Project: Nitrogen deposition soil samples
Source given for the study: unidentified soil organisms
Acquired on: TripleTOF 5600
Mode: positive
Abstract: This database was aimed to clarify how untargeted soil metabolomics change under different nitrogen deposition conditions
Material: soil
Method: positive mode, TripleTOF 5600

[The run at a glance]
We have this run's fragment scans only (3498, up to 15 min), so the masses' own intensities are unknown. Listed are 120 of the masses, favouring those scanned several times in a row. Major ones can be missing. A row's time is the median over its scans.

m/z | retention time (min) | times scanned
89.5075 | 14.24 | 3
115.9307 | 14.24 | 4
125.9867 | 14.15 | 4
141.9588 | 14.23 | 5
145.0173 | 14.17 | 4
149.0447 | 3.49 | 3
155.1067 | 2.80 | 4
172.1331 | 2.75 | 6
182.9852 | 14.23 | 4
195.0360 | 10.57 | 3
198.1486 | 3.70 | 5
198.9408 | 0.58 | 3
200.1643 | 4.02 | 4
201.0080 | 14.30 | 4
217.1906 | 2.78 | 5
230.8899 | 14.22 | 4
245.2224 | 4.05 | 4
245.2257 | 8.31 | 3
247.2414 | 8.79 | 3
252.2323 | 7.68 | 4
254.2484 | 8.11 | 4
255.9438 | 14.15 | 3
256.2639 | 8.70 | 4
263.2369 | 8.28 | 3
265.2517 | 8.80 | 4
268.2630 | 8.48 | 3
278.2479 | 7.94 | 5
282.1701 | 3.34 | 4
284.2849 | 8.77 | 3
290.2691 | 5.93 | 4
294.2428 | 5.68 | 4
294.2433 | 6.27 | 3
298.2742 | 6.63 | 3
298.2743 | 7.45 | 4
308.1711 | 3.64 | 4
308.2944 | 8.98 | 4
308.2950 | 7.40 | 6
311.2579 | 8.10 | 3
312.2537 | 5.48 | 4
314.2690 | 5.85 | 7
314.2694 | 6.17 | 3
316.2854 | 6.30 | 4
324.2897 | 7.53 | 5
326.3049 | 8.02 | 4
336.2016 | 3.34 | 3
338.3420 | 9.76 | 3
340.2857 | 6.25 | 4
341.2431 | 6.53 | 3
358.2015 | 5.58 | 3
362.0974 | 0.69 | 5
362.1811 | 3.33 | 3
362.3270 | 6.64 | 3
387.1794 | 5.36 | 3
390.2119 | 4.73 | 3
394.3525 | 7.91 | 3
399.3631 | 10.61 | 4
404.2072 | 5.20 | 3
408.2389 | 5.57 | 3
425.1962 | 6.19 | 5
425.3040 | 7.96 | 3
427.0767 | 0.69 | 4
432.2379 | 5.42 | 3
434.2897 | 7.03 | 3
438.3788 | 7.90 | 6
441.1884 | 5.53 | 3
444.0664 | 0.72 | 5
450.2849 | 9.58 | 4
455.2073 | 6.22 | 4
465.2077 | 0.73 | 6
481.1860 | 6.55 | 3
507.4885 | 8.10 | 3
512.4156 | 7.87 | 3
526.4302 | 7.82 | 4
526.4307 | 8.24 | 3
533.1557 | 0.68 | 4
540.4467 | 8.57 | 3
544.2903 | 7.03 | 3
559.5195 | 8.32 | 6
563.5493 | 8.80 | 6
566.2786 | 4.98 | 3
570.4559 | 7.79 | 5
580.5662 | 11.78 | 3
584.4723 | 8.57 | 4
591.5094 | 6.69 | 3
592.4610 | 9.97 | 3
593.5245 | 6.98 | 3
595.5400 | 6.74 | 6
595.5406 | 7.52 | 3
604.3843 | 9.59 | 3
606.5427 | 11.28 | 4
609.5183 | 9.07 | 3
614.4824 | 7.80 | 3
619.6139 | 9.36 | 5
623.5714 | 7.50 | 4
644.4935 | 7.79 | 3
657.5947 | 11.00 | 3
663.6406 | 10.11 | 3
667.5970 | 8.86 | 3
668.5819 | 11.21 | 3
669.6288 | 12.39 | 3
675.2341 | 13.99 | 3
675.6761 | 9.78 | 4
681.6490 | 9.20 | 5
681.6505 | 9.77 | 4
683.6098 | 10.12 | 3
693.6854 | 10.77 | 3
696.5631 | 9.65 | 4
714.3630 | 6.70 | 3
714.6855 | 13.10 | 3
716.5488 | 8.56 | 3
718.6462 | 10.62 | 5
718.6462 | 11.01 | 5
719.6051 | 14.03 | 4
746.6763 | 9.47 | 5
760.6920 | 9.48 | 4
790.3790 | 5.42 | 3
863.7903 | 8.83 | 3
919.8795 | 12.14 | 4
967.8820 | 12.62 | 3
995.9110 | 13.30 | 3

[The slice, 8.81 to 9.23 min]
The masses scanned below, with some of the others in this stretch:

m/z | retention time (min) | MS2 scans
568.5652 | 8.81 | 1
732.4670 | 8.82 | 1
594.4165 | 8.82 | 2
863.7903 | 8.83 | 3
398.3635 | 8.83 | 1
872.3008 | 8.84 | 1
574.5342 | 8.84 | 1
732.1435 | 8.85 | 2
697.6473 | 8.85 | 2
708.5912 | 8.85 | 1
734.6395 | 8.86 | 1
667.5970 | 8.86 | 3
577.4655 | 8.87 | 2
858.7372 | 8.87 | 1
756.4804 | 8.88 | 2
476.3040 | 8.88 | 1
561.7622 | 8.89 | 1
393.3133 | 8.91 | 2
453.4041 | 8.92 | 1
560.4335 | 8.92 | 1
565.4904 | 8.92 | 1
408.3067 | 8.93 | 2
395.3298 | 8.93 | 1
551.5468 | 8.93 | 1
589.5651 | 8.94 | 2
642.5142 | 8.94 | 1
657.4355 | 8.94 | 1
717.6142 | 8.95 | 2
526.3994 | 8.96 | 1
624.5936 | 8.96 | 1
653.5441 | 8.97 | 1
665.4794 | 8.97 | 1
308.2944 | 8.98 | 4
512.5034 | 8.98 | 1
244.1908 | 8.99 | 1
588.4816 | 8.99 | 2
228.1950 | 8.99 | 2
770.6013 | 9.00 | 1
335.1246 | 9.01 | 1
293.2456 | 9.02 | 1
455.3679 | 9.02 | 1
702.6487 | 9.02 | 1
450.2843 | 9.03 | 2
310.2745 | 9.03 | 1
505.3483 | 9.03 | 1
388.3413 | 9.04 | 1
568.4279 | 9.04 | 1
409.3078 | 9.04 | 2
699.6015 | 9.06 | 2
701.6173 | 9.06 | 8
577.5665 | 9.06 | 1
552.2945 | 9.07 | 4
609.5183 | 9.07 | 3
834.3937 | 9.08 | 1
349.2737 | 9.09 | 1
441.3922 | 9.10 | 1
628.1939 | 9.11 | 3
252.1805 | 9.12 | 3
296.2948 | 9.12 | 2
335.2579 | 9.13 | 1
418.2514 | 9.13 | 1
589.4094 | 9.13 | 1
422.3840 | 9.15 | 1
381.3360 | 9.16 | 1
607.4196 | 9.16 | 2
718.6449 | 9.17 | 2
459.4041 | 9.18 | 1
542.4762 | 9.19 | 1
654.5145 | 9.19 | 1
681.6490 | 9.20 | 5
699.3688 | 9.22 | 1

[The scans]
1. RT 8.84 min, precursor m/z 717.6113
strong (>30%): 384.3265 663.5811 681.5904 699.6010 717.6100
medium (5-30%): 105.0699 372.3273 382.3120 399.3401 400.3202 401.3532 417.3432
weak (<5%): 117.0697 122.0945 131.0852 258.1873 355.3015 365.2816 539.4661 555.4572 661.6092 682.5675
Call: Likely formula C44H80N2O5 ([M+H]+, ion C44H81N2O5+). Estimated probability 0.73.
Peak formulas, by exact mass: 717.6100 C44H81N2O5+ precursor; 699.6010 C44H79N2O4+; 681.5904 C44H77N2O3+; 663.5811 C44H75N2O2+; 401.3532 C26H45N2O+; 400.3202 C26H42NO2+; 399.3401 C26H43N2O+; 384.3265 C26H42NO+; 382.3120 C26H40NO+; 372.3273 C25H42NO+; 105.0699 C8H9+

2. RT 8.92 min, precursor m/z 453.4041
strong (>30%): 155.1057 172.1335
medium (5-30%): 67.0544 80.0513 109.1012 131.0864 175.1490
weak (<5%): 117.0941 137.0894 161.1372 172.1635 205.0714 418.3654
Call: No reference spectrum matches. Ranked ion formulas (unconfirmed): C27H53N2O3+ 0.86. Top candidate: [M+H]+ of C27H52N2O3. Under C27H53N2O3+: assigned product ions: 175.1490 C13H19+, 172.1335 C9H18NO2+, 155.1057 C9H15O2+, 131.0864 C10H11+, 109.1012 C8H13+, 67.0544 C5H7+.

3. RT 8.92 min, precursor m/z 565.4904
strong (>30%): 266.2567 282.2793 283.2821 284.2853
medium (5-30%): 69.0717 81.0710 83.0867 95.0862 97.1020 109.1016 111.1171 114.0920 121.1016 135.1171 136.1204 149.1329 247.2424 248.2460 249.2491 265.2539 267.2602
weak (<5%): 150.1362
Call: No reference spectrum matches. No formula scored well. Small ions: 149.1329 C11H17+, 135.1171 C10H15+, 121.1016 C9H13+, 111.1171 C8H15+, 109.1016 C8H13+, 97.1020 C7H13+, 95.0862 C7H11+, 83.0867 C6H11+, 81.0710 C6H9+.

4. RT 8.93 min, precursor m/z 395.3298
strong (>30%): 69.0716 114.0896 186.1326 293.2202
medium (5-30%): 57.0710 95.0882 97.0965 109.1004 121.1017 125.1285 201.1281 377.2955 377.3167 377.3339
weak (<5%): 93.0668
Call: Ion formula probably C26H44NaO+. Another ion of the same compound would help confirm this.

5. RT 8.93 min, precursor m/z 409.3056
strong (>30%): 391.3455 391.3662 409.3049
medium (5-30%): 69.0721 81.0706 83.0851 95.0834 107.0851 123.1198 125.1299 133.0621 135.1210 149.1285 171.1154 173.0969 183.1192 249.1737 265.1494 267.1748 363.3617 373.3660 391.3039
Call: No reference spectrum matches. No formula scored well. Small ions: 83.0851 C6H11+, 81.0706 C6H9+.

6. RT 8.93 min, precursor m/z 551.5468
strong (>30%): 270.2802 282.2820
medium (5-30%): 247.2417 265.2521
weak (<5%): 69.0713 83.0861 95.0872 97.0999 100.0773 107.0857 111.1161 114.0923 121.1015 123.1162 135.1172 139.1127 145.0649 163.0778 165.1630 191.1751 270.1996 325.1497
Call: Likely formula C35H70N2O2 ([M+H]+, ion C35H71N2O2+). Estimated probability 0.87.
Peak formulas, by exact mass: 282.2820 C18H36NO+; 270.2802 C17H36NO+; 265.2521 C18H33O+; 247.2417 C18H31+
Possible structures for C35H70N2O2 [M+H]+ (probability): N-[(heptadecanoylamino)methyl]heptadecanamide, CCCCCCCCCCCCCCCCC(=O)NCNC(=O)CCCCCCCCCCCCCCCC: 0.45; not listed: 0.55

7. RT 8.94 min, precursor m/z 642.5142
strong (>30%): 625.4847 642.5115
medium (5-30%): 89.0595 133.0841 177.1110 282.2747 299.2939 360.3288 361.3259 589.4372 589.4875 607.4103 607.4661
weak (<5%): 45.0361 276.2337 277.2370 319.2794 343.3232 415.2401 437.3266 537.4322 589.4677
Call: Ion formula probably C33H72NO10+. The call may need more than this one scan. Estimated probability 0.62.
Peak formulas, by exact mass: 642.5115 C33H72NO10+ precursor; 625.4847 C33H69O10+; 589.4677 C33H65O8+; 537.4322 C29H61O8+; 343.3232 C21H43O3+; 299.2939 C19H39O2+; 277.2370 C15H33O4+; 276.2337 C18H30NO+; 177.1110 C8H17O4+; 89.0595 C4H9O2+

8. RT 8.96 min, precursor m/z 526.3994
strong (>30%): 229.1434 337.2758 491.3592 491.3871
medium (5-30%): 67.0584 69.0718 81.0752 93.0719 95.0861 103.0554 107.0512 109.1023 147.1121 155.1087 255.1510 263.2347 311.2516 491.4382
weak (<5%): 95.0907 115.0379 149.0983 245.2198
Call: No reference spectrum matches. Ranked ion formulas (unconfirmed): C32H52N3O3+ 0.09. Neutral losses: H2O + NH3 to 491.3592. Small ions: 147.1121 C6H15N2O2+, 109.1023 C8H13+, 95.0861 C7H11+.

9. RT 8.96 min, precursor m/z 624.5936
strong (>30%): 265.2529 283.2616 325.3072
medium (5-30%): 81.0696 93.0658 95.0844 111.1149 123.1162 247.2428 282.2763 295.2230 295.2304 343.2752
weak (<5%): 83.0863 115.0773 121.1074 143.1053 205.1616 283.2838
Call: Likely formula C39H74O4 ([M+NH4]+, ion C39H78NO4+). Estimated probability 0.80.
Peak formulas, by exact mass: 283.2616 C18H35O2+; 265.2529 C18H33O+; 247.2428 C18H31+; 143.1053 C8H15O2+; 123.1162 C9H15+; 95.0844 C7H11+; 81.0696 C6H9+

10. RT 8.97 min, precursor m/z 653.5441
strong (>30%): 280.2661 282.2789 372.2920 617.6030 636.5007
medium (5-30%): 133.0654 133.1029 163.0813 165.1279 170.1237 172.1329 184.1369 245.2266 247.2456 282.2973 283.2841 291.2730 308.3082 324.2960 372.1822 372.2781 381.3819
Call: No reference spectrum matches. No formula scored well.

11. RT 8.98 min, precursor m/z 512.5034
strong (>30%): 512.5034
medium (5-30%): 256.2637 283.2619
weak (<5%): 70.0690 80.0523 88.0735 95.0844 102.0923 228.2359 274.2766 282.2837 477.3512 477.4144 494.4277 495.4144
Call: The ion is C32H66NO3+. Estimated probability 0.99.
Peak formulas, by exact mass: 512.5034 C32H66NO3+ precursor; 283.2619 C18H35O2+; 274.2766 C16H36NO2+; 256.2637 C16H34NO+; 102.0923 C5H12NO+; 95.0844 C7H11+

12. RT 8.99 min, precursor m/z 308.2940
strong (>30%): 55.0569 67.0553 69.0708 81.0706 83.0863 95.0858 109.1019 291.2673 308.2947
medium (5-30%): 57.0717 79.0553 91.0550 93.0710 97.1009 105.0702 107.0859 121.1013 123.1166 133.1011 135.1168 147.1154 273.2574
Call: The ion is C20H38NO+. Estimated probability 1.00.
Peak formulas, by exact mass: 308.2947 C20H38NO+ precursor; 291.2673 C20H35O+; 273.2574 C20H33+; 147.1154 C11H15+; 135.1168 C10H15+; 133.1011 C10H13+; 123.1166 C9H15+; 121.1013 C9H13+; 109.1019 C8H13+; 107.0859 C8H11+; 105.0702 C8H9+; 97.1009 C7H13+; 95.0858 C7H11+; 93.0710 C7H9+; 91.0550 C7H7+; 83.0863 C6H11+; 81.0706 C6H9+; 79.0553 C6H7+; 69.0708 C5H9+; 67.0553 C5H7+

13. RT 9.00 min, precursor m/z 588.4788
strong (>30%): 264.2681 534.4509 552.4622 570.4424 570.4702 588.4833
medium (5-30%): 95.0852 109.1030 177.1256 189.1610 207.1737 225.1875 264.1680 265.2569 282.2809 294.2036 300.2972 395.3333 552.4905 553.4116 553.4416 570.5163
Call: Likely formula C33H65NO7 ([M+H]+, ion C33H66NO7+). Estimated probability 0.94.
Peak formulas, by exact mass: 588.4833 C33H66NO7+ precursor; 570.4702 C33H64NO6+; 553.4416 C33H61O6+; 552.4622 C33H62NO5+; 534.4509 C33H60NO4+; 282.2809 C18H36NO+; 264.2681 C18H34N+; 225.1875 C14H25O2+; 207.1737 C14H23O+; 109.1030 C8H13+; 95.0852 C7H11+

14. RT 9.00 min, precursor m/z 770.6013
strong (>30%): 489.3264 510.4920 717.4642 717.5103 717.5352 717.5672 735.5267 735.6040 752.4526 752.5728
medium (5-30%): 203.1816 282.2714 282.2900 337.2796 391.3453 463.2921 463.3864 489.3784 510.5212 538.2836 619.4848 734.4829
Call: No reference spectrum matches. No formula scored well.

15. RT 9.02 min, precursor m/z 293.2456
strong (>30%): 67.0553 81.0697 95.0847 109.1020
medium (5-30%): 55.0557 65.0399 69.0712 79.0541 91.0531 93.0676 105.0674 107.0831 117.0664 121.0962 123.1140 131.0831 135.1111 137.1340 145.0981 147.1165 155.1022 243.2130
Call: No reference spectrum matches. Ranked ion formulas (unconfirmed): C19H33O2+ 0.37. Small ions: 109.1020 C8H13+, 69.0712 C5H9+, 67.0553 C5H7+, 65.0399 C5H5+, 55.0557 C4H7+.

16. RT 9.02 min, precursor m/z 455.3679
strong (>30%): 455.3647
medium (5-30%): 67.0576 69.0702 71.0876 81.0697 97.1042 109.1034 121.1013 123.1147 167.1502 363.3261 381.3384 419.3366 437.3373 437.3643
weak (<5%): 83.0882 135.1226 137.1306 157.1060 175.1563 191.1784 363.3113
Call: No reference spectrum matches. No formula scored well. Small ions: 69.0702 C5H9+.

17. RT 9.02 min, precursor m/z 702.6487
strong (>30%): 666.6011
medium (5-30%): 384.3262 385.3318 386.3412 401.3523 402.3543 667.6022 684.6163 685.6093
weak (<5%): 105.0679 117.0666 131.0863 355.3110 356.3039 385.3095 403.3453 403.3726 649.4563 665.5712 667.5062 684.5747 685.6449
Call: Ion formula probably C44H84N3O3+. Another ion of the same compound would help confirm this. Estimated probability 0.63.
Peak formulas, by exact mass: 401.3523 C26H45N2O+

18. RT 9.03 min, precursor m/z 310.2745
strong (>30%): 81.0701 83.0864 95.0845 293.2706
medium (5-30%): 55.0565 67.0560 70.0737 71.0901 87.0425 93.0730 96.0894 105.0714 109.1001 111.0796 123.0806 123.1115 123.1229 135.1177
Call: The ion is C19H36NO2+. Estimated probability 0.97.
Peak formulas, by exact mass: 135.1177 C10H15+; 123.0806 C8H11O+; 111.0796 C7H11O+; 109.1001 C8H13+; 105.0714 C8H9+; 95.0845 C7H11+; 83.0864 C6H11+; 81.0701 C6H9+

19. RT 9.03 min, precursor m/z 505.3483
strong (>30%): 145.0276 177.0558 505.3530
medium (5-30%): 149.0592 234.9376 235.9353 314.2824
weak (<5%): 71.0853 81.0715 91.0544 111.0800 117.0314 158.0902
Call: Likely formula C30H48O6 ([M+H]+, ion C30H49O6+). Estimated probability 0.91. Likely class: Cinnamic acids and derivatives.
Peak formulas, by exact mass: 505.3530 C30H49O6+ precursor; 177.0558 C10H9O3+; 149.0592 C9H9O2+; 145.0276 C9H5O2+; 111.0800 C7H11O+; 91.0544 C7H7+
Possible structures for C30H48O6 [M+H]+ (probability): COc1cc(C=CC(=O)OCCCCCCCCCCCCCCCCCCCC(=O)O)ccc1O (in silico): 0.15; not listed: 0.85

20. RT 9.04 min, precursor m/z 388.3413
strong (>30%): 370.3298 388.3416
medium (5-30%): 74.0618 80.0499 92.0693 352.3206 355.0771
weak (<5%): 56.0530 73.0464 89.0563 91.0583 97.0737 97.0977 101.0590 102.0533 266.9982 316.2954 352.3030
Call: Likely formula C22H45NO4 ([M+H]+, ion C22H46NO4+). Estimated probability 0.97.
Peak formulas, by exact mass: 388.3416 C22H46NO4+ precursor; 370.3298 C22H44NO3+; 352.3206 C22H42NO2+; 92.0693 C3H10NO2+; 80.0499 C5H6N+; 74.0618 C3H8NO+

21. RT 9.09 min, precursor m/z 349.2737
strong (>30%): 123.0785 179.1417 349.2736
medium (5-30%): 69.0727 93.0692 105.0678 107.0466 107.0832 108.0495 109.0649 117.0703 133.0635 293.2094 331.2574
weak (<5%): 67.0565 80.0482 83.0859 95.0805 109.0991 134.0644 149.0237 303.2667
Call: Likely formula C22H36O3 ([M+H]+, ion C22H37O3+). A better scan would help confirm this. Estimated probability 0.79.
Peak formulas, by exact mass: 349.2736 C22H37O3+ precursor; 303.2667 C21H35O+; 293.2094 C18H29O3+; 179.1417 C12H19O+; 133.0635 C9H9O+; 117.0703 C9H9+; 109.0649 C7H9O+; 93.0692 C7H9+; 83.0859 C6H11+
Possible structures for C22H36O3 [M+H]+ (probability): 12,15-Epoxy-13,14-dimethyleicosa-10,12,14-trienoic acid, CCCCCc1oc(C=CCCCCCCCCC(=O)O)c(C)c1C: 0.16; not listed: 0.84

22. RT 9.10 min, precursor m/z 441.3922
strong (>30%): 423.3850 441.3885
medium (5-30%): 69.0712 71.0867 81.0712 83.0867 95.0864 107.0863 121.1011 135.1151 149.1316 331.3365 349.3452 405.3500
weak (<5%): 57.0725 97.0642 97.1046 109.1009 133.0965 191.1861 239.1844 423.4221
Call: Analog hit: MG 18:1 | [M+H]+ | delta +84.0939 | +C6H12. So [M+H]+ of C27H52O4. Treat the relationship as a lead only.
Peak formulas, by exact mass: 423.3850 C27H51O3+; 349.3452 C24H45O+; 331.3365 C24H43+; 149.1316 C11H17+; 121.1011 C9H13+; 109.1009 C8H13+; 107.0863 C8H11+; 97.0642 C6H9O+; 95.0864 C7H11+; 83.0867 C6H11+; 81.0712 C6H9+; 71.0867 C5H11+; 69.0712 C5H9+

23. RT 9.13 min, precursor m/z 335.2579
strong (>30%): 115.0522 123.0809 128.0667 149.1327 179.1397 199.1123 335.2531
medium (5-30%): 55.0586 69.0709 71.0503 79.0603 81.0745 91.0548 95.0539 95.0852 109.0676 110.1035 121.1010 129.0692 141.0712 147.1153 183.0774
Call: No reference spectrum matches. No formula scored well. Small ions: 91.0548 C7H7+, 69.0709 C5H9+. Possible markers: 91.0548 (benzyl or tropylium).

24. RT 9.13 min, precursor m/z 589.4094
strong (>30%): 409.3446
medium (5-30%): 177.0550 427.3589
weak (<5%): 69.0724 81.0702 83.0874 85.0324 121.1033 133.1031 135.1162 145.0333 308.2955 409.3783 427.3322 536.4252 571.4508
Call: The ion is C35H57O7+. Another ion of the same compound would help confirm this. Estimated probability 0.97.
Peak formulas, by exact mass: 427.3589 C29H47O2+; 409.3446 C29H45O+; 177.0550 C10H9O3+

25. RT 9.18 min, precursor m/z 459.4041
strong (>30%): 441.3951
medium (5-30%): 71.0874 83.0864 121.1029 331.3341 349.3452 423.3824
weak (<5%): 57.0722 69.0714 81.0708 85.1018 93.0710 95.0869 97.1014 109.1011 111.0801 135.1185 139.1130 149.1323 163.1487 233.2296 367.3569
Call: Likely the lipid MG 24:0;O (C27H54O5, [M+H]+). Estimated probability 0.70.
Peak formulas, by exact mass: 441.3951 C27H53O4+; 423.3824 C27H51O3+; 367.3569 C24H47O2+; 349.3452 C24H45O+; 331.3341 C24H43+; 163.1487 C12H19+; 149.1323 C11H17+; 135.1185 C10H15+; 121.1029 C9H13+; 97.1014 C7H13+; 83.0864 C6H11+; 69.0714 C5H9+

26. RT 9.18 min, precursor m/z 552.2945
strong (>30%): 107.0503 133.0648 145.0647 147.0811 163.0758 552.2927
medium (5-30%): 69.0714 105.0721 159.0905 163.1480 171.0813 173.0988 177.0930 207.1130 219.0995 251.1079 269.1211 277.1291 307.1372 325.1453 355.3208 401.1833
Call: Ion formula probably C32H42NO7+. Estimated probability 0.80.
Peak formulas, by exact mass: 552.2927 C32H42NO7+ precursor; 325.1453 C20H21O4+; 277.1291 C12H21O7+; 251.1079 C17H15O2+; 177.0930 C11H13O2+; 171.0813 C12H11O+; 163.1480 C12H19+; 163.0758 C10H11O2+; 147.0811 C10H11O+; 145.0647 C10H9O+; 133.0648 C9H9O+; 107.0503 C7H7O+; 69.0714 C5H9+

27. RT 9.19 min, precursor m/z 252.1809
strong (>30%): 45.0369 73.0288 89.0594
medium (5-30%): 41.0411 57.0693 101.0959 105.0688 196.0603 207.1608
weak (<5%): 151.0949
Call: [M+NH4]+ of C11H22O5; best candidate, uncertain: 2-[2-(2-butoxyethoxy)ethoxy]ethyl formate, CCCCOCCOCCOCCOC=O. Estimated probability 0.59. Likely class: Carboxylic acids and derivatives.
Peak formulas, by exact mass: 207.1608 C10H23O4+; 105.0688 C8H9+; 101.0959 C6H13O+; 89.0594 C4H9O2+; 73.0288 C3H5O2+; 57.0693 C4H9+
Possible structures for C11H22O5 [M+NH4]+ (probability): 2-[2-(2-butoxyethoxy)ethoxy]ethyl formate, CCCCOCCOCCOCCOC=O: 0.59; not listed: 0.41

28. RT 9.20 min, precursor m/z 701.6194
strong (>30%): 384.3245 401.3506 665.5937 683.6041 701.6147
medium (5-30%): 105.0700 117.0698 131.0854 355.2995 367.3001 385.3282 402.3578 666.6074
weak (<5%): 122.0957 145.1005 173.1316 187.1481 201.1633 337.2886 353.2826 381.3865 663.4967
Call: [M+H]+ of C44H80N2O4; a weak lead is CCCCCCC(O)CCCCCCCCCCC(=O)NCc1cccc(CNC(=O)CCCCCCCCCCC(O)CCCCCC)c1 or something close to it. Estimated probability 0.54. Likely class: Fatty Acyls.
Peak formulas, by exact mass: 701.6147 C44H81N2O4+ precursor; 683.6041 C44H79N2O3+; 665.5937 C44H77N2O2+; 402.3578 C23H48NO4+; 384.3245 C26H42NO+; 367.3001 C26H39O+; 145.1005 C11H13+; 131.0854 C10H11+; 117.0698 C9H9+; 105.0700 C8H9+

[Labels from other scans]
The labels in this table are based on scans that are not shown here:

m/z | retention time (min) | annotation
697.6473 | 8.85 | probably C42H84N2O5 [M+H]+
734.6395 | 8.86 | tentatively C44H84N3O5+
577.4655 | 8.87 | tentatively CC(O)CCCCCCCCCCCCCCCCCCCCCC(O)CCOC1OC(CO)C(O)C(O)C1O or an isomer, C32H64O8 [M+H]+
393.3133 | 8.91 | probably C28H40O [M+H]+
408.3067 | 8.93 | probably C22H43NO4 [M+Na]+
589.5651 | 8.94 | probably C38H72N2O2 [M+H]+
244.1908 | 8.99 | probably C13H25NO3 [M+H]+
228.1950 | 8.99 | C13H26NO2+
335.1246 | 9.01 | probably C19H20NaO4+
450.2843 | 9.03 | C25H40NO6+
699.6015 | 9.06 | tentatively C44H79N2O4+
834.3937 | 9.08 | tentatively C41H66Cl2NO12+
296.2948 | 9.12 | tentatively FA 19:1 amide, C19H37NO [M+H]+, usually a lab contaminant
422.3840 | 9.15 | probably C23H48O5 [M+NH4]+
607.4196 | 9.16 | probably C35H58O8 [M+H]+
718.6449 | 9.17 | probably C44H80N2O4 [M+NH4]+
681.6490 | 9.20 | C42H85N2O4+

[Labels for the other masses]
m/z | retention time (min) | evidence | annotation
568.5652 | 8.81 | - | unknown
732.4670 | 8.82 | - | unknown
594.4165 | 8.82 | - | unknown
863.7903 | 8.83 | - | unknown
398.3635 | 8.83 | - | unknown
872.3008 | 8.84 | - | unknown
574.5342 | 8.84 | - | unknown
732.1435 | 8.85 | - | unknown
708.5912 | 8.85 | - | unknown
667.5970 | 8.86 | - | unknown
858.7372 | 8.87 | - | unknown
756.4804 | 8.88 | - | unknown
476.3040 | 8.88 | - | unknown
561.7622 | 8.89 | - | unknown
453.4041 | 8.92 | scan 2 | unknown
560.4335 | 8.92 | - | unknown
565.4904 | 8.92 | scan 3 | unknown
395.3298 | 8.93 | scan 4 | tentatively C26H44NaO+
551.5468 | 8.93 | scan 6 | probably C35H70N2O2 [M+H]+
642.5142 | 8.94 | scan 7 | tentatively C33H72NO10+
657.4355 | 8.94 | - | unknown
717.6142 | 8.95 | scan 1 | probably C44H80N2O5 [M+H]+
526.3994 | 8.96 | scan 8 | unknown
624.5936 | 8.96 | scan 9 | probably C39H74O4 [M+NH4]+
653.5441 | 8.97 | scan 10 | unknown
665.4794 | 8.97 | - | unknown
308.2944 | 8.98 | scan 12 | C20H38NO+
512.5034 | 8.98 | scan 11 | C32H66NO3+
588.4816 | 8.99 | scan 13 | probably C33H65NO7 [M+H]+
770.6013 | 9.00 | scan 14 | unknown
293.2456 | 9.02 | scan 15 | unknown
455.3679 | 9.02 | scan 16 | unknown
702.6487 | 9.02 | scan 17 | tentatively C44H84N3O3+
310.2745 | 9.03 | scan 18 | C19H36NO2+
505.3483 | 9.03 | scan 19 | probably C30H48O6 [M+H]+
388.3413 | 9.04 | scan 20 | probably C22H45NO4 [M+H]+
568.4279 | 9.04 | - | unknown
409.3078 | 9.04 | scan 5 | unknown
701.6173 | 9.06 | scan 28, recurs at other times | tentatively CCCCCCC(O)CCCCCCCCCCC(=O)NCc1cccc(CNC(=O)CCCCCCCCCCC(O)CCCCCC)c1 or an isomer, C44H80N2O4 [M+H]+, usually a lab contaminant (perhaps background, or a peak's tail)
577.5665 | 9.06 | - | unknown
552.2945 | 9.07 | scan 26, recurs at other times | tentatively C32H42NO7+ (perhaps background, or a peak's tail)
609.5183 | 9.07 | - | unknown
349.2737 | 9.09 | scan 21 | probably C22H36O3 [M+H]+
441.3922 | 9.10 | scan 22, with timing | probably [M+H-H2O]+ of the molecule that gives 459.4041 (likely MG 24:0;O)
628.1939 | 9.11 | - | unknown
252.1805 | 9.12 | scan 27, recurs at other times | tentatively 2-[2-(2-butoxyethoxy)ethoxy]ethyl formate, C11H22O5 [M+NH4]+, usually a lab contaminant (perhaps background, or a peak's tail)
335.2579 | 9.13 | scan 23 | unknown
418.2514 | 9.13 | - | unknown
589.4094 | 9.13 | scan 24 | probably C35H57O7+
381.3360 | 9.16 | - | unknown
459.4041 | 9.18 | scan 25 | likely MG 24:0;O, C27H54O5 [M+H]+
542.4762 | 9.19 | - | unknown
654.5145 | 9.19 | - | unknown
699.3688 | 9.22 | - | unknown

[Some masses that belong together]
- At 9.18 min, 2 masses probably come from one molecule, likely MG 24:0;O (C27H54O5): 459.4041 [M+H]+ and 441.3922 [M+H-H2O]+.